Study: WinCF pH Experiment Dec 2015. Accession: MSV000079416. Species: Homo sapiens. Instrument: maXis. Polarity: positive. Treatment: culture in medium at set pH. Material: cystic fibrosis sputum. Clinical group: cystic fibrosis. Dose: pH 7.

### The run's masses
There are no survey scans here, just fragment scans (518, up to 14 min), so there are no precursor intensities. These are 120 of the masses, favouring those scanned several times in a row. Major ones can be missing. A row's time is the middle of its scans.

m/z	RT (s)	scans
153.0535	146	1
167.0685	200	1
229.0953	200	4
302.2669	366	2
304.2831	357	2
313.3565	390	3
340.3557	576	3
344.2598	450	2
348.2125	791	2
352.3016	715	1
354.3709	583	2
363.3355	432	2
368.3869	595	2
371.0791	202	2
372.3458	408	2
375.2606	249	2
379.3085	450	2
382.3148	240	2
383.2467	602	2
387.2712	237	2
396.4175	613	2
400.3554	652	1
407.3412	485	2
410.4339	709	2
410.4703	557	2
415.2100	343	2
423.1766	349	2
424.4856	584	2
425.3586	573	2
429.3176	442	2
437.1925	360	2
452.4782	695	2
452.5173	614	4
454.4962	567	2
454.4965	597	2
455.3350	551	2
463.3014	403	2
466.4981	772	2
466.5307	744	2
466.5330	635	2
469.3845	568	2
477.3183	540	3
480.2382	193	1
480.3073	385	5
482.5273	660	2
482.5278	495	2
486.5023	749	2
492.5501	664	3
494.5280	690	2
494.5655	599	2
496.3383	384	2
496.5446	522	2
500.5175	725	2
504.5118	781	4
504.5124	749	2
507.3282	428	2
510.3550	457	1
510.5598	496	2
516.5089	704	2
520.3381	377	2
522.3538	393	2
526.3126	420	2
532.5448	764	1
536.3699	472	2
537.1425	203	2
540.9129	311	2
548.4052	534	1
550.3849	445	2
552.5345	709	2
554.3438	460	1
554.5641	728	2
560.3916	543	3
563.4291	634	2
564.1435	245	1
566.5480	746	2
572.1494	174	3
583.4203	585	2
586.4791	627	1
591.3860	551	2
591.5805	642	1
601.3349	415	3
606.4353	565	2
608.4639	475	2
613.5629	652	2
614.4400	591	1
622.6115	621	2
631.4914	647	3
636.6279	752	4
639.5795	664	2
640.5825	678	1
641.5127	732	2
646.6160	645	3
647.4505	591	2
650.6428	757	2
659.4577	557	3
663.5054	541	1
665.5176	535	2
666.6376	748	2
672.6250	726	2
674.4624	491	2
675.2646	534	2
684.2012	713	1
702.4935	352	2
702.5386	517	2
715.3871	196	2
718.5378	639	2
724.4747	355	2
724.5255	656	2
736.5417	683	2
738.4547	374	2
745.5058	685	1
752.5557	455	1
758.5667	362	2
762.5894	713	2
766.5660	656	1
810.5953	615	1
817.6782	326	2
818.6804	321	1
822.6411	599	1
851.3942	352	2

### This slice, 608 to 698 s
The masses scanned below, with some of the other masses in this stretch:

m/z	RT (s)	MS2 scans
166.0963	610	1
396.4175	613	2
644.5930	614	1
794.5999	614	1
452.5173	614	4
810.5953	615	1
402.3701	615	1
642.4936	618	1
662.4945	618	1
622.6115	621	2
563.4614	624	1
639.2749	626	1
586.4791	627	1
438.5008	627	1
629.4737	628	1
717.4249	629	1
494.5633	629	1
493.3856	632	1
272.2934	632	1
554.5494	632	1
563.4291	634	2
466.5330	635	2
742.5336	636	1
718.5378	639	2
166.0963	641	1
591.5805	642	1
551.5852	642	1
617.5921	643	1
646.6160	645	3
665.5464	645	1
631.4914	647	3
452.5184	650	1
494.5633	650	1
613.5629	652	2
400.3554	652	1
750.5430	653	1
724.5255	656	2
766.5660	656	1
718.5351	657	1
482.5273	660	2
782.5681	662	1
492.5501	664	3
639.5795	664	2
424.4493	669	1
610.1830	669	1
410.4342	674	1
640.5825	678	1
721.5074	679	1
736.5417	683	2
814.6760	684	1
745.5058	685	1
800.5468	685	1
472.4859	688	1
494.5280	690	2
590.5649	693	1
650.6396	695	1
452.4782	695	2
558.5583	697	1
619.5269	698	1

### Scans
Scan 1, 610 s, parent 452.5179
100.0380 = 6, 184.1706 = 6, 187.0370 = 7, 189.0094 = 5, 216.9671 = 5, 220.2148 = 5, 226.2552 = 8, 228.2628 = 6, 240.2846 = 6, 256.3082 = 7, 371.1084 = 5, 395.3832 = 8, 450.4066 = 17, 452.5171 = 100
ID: Ion formula probably C31H66N+. A better scan would help confirm this.

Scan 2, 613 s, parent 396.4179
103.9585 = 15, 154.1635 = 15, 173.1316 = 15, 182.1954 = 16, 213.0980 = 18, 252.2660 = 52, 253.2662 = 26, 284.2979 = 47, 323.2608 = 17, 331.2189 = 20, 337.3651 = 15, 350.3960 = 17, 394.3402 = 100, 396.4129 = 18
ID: Ion formula probably C26H54NO+. A better scan would help confirm this. Much of the strong signal is not assigned to this ion.

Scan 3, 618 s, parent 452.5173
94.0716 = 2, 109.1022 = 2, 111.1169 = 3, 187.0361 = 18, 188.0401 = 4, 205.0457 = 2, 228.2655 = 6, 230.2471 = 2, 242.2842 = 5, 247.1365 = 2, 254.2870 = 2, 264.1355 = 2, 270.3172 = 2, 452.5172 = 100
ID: Ion formula probably C31H66N+. A better scan would help confirm this.

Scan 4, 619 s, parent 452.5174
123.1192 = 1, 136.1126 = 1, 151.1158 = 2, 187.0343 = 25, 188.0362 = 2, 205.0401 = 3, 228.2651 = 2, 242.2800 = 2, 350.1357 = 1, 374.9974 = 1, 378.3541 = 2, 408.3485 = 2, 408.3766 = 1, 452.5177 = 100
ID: Ion formula probably C31H66N+. A better scan would help confirm this.

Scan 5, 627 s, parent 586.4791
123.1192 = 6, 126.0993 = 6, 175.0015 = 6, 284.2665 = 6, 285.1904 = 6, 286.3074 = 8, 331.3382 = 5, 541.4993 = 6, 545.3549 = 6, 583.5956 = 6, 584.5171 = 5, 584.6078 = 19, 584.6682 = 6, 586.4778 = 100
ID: Unassigned.

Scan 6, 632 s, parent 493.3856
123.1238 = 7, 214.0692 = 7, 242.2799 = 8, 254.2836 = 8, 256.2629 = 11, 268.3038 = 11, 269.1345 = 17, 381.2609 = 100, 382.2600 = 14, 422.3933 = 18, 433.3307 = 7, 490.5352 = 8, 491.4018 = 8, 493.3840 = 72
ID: Not annotated.

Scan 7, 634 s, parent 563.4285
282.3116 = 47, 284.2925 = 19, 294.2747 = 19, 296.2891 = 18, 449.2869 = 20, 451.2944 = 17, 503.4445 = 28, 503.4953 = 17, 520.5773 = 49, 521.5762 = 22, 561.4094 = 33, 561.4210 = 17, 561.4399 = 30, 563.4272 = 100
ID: No annotation.

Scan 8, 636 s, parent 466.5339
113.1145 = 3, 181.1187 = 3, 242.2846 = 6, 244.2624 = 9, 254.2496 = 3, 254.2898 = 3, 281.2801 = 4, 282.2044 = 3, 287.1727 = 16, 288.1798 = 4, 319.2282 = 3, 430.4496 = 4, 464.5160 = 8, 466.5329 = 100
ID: Ion formula probably C32H68N+. A better scan would help confirm this.

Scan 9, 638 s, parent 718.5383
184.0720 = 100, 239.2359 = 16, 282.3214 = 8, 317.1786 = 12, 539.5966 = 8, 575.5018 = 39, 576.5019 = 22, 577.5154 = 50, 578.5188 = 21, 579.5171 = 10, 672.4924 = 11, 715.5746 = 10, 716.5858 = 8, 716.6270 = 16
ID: Ion formula probably C39H77NO8P+. Estimated probability 0.88. Likely class: Glycerophospholipids. A better scan would help confirm this.
Peak assignments:
m/z 184.0720 C5H15NO4P+
m/z 239.2359 C16H31O+
m/z 575.5018 C37H67O4+
m/z 577.5154 C37H69O4+
m/z 672.4924 C37H71NO7P+

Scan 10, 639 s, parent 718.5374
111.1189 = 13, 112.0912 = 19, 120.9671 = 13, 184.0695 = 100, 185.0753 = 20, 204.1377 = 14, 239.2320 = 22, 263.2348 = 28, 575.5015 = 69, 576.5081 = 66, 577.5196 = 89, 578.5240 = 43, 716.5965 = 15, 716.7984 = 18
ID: Ion formula probably C39H77NO8P+. Estimated probability 0.90. Likely class: Glycerophospholipids.
Peak assignments:
m/z 120.9671 C2H2O4P+
m/z 204.1377 C13H18NO+
m/z 263.2348 C18H31O+
m/z 575.5015 C37H67O4+
m/z 576.5081 C33H71NO4P+
m/z 577.5196 C37H69O4+

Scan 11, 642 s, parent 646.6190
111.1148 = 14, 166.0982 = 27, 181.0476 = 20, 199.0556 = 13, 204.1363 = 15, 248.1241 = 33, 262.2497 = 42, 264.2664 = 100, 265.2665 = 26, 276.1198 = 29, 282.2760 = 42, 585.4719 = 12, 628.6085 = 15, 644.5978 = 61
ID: Losses from the precursor: H2O to 628.6085.

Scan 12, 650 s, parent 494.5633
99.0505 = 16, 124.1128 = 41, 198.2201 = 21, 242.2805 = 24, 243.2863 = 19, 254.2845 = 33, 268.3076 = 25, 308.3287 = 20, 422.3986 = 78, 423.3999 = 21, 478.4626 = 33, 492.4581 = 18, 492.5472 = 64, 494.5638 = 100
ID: Ion formula probably C34H72N+. Much of the strong signal is not assigned to this ion.

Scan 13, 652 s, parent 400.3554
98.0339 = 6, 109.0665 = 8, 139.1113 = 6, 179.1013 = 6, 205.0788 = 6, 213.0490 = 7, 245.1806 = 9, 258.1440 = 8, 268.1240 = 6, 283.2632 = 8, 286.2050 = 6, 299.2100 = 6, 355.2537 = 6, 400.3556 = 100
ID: Ion formula probably C27H46NO+. A better scan would help confirm this.

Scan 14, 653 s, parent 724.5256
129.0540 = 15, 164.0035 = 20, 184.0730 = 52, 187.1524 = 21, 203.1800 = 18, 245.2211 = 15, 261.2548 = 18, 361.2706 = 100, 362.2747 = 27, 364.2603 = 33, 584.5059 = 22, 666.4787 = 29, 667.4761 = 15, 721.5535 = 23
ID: Ion formula probably C41H75NO7P+. Estimated probability 0.64. Likely class: Glycerophospholipids.
Peak assignments:
m/z 129.0540 C6H9O3+
m/z 184.0730 C5H15NO4P+
m/z 203.1800 C15H23+
m/z 261.2548 C19H33+
m/z 361.2706 C23H37O3+
m/z 666.4787 C38H69NO6P+

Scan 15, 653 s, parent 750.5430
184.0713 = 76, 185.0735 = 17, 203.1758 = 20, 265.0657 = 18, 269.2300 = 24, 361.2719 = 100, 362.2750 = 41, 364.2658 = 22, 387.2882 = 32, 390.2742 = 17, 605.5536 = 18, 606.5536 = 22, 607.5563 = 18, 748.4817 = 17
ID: Ion formula probably C43H77NO7P+.

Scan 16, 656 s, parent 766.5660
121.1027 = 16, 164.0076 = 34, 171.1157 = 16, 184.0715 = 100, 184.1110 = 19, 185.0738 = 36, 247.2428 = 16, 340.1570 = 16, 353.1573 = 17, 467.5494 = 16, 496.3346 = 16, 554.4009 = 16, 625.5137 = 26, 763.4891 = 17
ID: [M+H]+ of PC O-36:5, C44H80NO7P (rule-based lipid annotation). Sum composition; the individual chains are not resolved.
Peak assignments:
m/z 171.1157 C13H15+
m/z 184.0715 C5H15NO4P+
m/z 184.1110 C13H14N+
m/z 247.2428 C18H31+
m/z 496.3346 C24H51NO7P+

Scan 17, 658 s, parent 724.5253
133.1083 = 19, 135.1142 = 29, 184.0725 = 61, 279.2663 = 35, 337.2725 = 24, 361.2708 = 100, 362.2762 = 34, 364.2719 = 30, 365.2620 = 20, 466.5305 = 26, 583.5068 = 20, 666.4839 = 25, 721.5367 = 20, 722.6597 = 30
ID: Ion formula probably C41H75NO7P+. Estimated probability 0.81. Likely class: Glycerophospholipids.
Peak assignments:
m/z 184.0725 C5H15NO4P+
m/z 279.2663 C19H35O+
m/z 337.2725 C21H37O3+
m/z 361.2708 C23H37O3+
m/z 466.5305 C32H68N+
m/z 583.5068 C39H67O3+
m/z 666.4839 C38H69NO6P+

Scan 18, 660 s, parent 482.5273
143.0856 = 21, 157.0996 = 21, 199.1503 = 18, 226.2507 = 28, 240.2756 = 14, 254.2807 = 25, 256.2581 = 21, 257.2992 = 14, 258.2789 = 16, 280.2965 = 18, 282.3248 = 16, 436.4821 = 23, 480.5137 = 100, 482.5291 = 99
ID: Composition C32H68NO+; not identified further. A better scan would help confirm this. Much of the strong signal is not assigned to this ion.

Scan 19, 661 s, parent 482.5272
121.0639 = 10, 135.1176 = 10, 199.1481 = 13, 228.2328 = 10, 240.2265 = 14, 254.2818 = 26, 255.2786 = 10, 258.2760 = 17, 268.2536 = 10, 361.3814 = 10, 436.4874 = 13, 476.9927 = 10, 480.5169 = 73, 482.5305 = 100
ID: Composition C32H68NO+; not identified further. A better scan would help confirm this.

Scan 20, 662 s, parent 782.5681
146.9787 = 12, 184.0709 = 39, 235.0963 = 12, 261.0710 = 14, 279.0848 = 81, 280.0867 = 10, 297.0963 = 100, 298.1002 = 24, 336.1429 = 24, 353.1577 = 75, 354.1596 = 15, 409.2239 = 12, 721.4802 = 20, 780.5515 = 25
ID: Ion formula probably C44H81NO8P+. A better scan would help confirm this.

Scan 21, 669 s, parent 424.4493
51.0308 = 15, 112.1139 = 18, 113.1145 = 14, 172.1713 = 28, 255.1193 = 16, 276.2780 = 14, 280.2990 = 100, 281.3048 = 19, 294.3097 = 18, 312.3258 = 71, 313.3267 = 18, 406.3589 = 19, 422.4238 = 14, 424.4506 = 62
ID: Ion formula probably C28H58NO+.

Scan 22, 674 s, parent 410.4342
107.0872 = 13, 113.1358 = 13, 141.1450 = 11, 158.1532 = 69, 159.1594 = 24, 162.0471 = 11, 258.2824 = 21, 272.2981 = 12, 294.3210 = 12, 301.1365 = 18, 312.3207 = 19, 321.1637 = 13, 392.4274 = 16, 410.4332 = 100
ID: Ion formula probably C27H56NO+.

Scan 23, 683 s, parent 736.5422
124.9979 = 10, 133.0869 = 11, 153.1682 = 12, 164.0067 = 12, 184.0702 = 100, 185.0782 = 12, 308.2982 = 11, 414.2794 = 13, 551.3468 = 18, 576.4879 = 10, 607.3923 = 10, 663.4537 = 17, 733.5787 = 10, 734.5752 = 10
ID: Ion formula probably C39H79NO9P+.

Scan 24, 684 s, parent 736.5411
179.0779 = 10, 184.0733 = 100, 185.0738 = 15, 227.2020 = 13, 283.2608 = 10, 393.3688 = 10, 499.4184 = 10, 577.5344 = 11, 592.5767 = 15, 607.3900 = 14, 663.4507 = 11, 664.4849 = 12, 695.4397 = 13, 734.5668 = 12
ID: Tentatively the lipid PS O-33:0 (C39H78NO9P, [M+H]+). A better scan would help confirm this. Estimated probability 0.54.
Peak assignments:
m/z 184.0733 C5H15NO4P+
m/z 283.2608 C18H35O2+
m/z 393.3688 C26H49O2+
m/z 664.4849 C35H71NO8P+

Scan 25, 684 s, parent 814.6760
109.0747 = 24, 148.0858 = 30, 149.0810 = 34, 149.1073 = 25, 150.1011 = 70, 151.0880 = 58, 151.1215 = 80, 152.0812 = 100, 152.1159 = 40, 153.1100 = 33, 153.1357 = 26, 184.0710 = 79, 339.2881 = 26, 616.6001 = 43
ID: Low-mass fragments fit 148.0858 C8H10N3+.

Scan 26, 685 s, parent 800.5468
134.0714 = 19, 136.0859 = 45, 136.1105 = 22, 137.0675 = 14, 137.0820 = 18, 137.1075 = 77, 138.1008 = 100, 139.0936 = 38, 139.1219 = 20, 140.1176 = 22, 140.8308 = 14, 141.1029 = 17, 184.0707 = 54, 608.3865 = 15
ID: Low-mass fragments fit 139.1219 C8H15N2+, 137.1075 C8H13N2+, 136.0859 C7H10N3+.

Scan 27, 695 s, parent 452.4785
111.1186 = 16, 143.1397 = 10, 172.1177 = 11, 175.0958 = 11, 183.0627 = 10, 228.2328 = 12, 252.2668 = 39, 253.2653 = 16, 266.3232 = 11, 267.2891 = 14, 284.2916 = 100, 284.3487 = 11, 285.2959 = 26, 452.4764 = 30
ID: Ion formula probably C30H62NO+. Much of the strong signal is not assigned to this ion.

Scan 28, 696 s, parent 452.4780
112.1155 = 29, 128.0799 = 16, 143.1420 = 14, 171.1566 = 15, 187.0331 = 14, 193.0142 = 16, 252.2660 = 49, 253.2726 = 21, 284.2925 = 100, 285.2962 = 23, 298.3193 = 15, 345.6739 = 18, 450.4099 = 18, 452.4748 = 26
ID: Tentative formulas, best first: C30H62NO+, score 0.20.

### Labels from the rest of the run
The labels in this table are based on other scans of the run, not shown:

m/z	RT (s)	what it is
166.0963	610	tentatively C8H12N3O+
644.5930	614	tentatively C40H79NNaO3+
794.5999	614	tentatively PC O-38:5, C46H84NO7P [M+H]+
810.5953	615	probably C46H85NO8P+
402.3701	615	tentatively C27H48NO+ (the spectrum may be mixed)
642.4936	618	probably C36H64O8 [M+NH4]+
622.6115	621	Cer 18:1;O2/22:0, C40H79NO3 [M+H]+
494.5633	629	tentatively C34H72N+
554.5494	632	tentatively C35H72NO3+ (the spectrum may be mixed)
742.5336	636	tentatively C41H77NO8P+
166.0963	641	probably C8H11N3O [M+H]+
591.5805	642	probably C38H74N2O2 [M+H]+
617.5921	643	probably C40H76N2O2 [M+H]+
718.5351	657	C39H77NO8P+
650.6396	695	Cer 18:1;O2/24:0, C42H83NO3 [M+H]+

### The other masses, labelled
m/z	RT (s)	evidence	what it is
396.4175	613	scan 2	tentatively C26H54NO+ (the spectrum may be mixed)
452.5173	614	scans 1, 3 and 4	tentatively C31H66N+
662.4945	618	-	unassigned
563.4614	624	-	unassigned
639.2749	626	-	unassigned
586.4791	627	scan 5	unassigned
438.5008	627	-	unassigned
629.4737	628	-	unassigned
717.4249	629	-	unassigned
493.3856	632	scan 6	unassigned
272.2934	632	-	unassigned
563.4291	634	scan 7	unassigned
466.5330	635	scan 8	tentatively C32H68N+
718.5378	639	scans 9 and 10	tentatively C39H77NO8P+
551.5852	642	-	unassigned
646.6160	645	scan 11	unassigned
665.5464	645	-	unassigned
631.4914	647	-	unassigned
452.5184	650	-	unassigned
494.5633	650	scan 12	tentatively C34H72N+ (the spectrum may be mixed)
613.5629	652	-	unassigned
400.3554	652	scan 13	tentatively C27H46NO+
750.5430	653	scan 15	tentatively C43H77NO7P+
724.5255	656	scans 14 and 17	tentatively C41H75NO7P+
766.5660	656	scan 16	PC O-36:5, C44H80NO7P [M+H]+
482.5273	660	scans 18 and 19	probably C32H68NO+ (the spectrum may be mixed)
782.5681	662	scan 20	tentatively C44H81NO8P+
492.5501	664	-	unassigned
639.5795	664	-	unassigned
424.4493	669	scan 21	tentatively C28H58NO+
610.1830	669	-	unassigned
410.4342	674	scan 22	tentatively C27H56NO+
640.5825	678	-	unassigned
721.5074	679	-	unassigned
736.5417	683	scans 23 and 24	tentatively PS O-33:0, C39H78NO9P [M+H]+
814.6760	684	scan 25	unassigned
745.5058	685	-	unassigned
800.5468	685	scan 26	unassigned
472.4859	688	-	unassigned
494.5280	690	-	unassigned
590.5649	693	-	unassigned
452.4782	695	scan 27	tentatively C30H62NO+ (the spectrum may be mixed)
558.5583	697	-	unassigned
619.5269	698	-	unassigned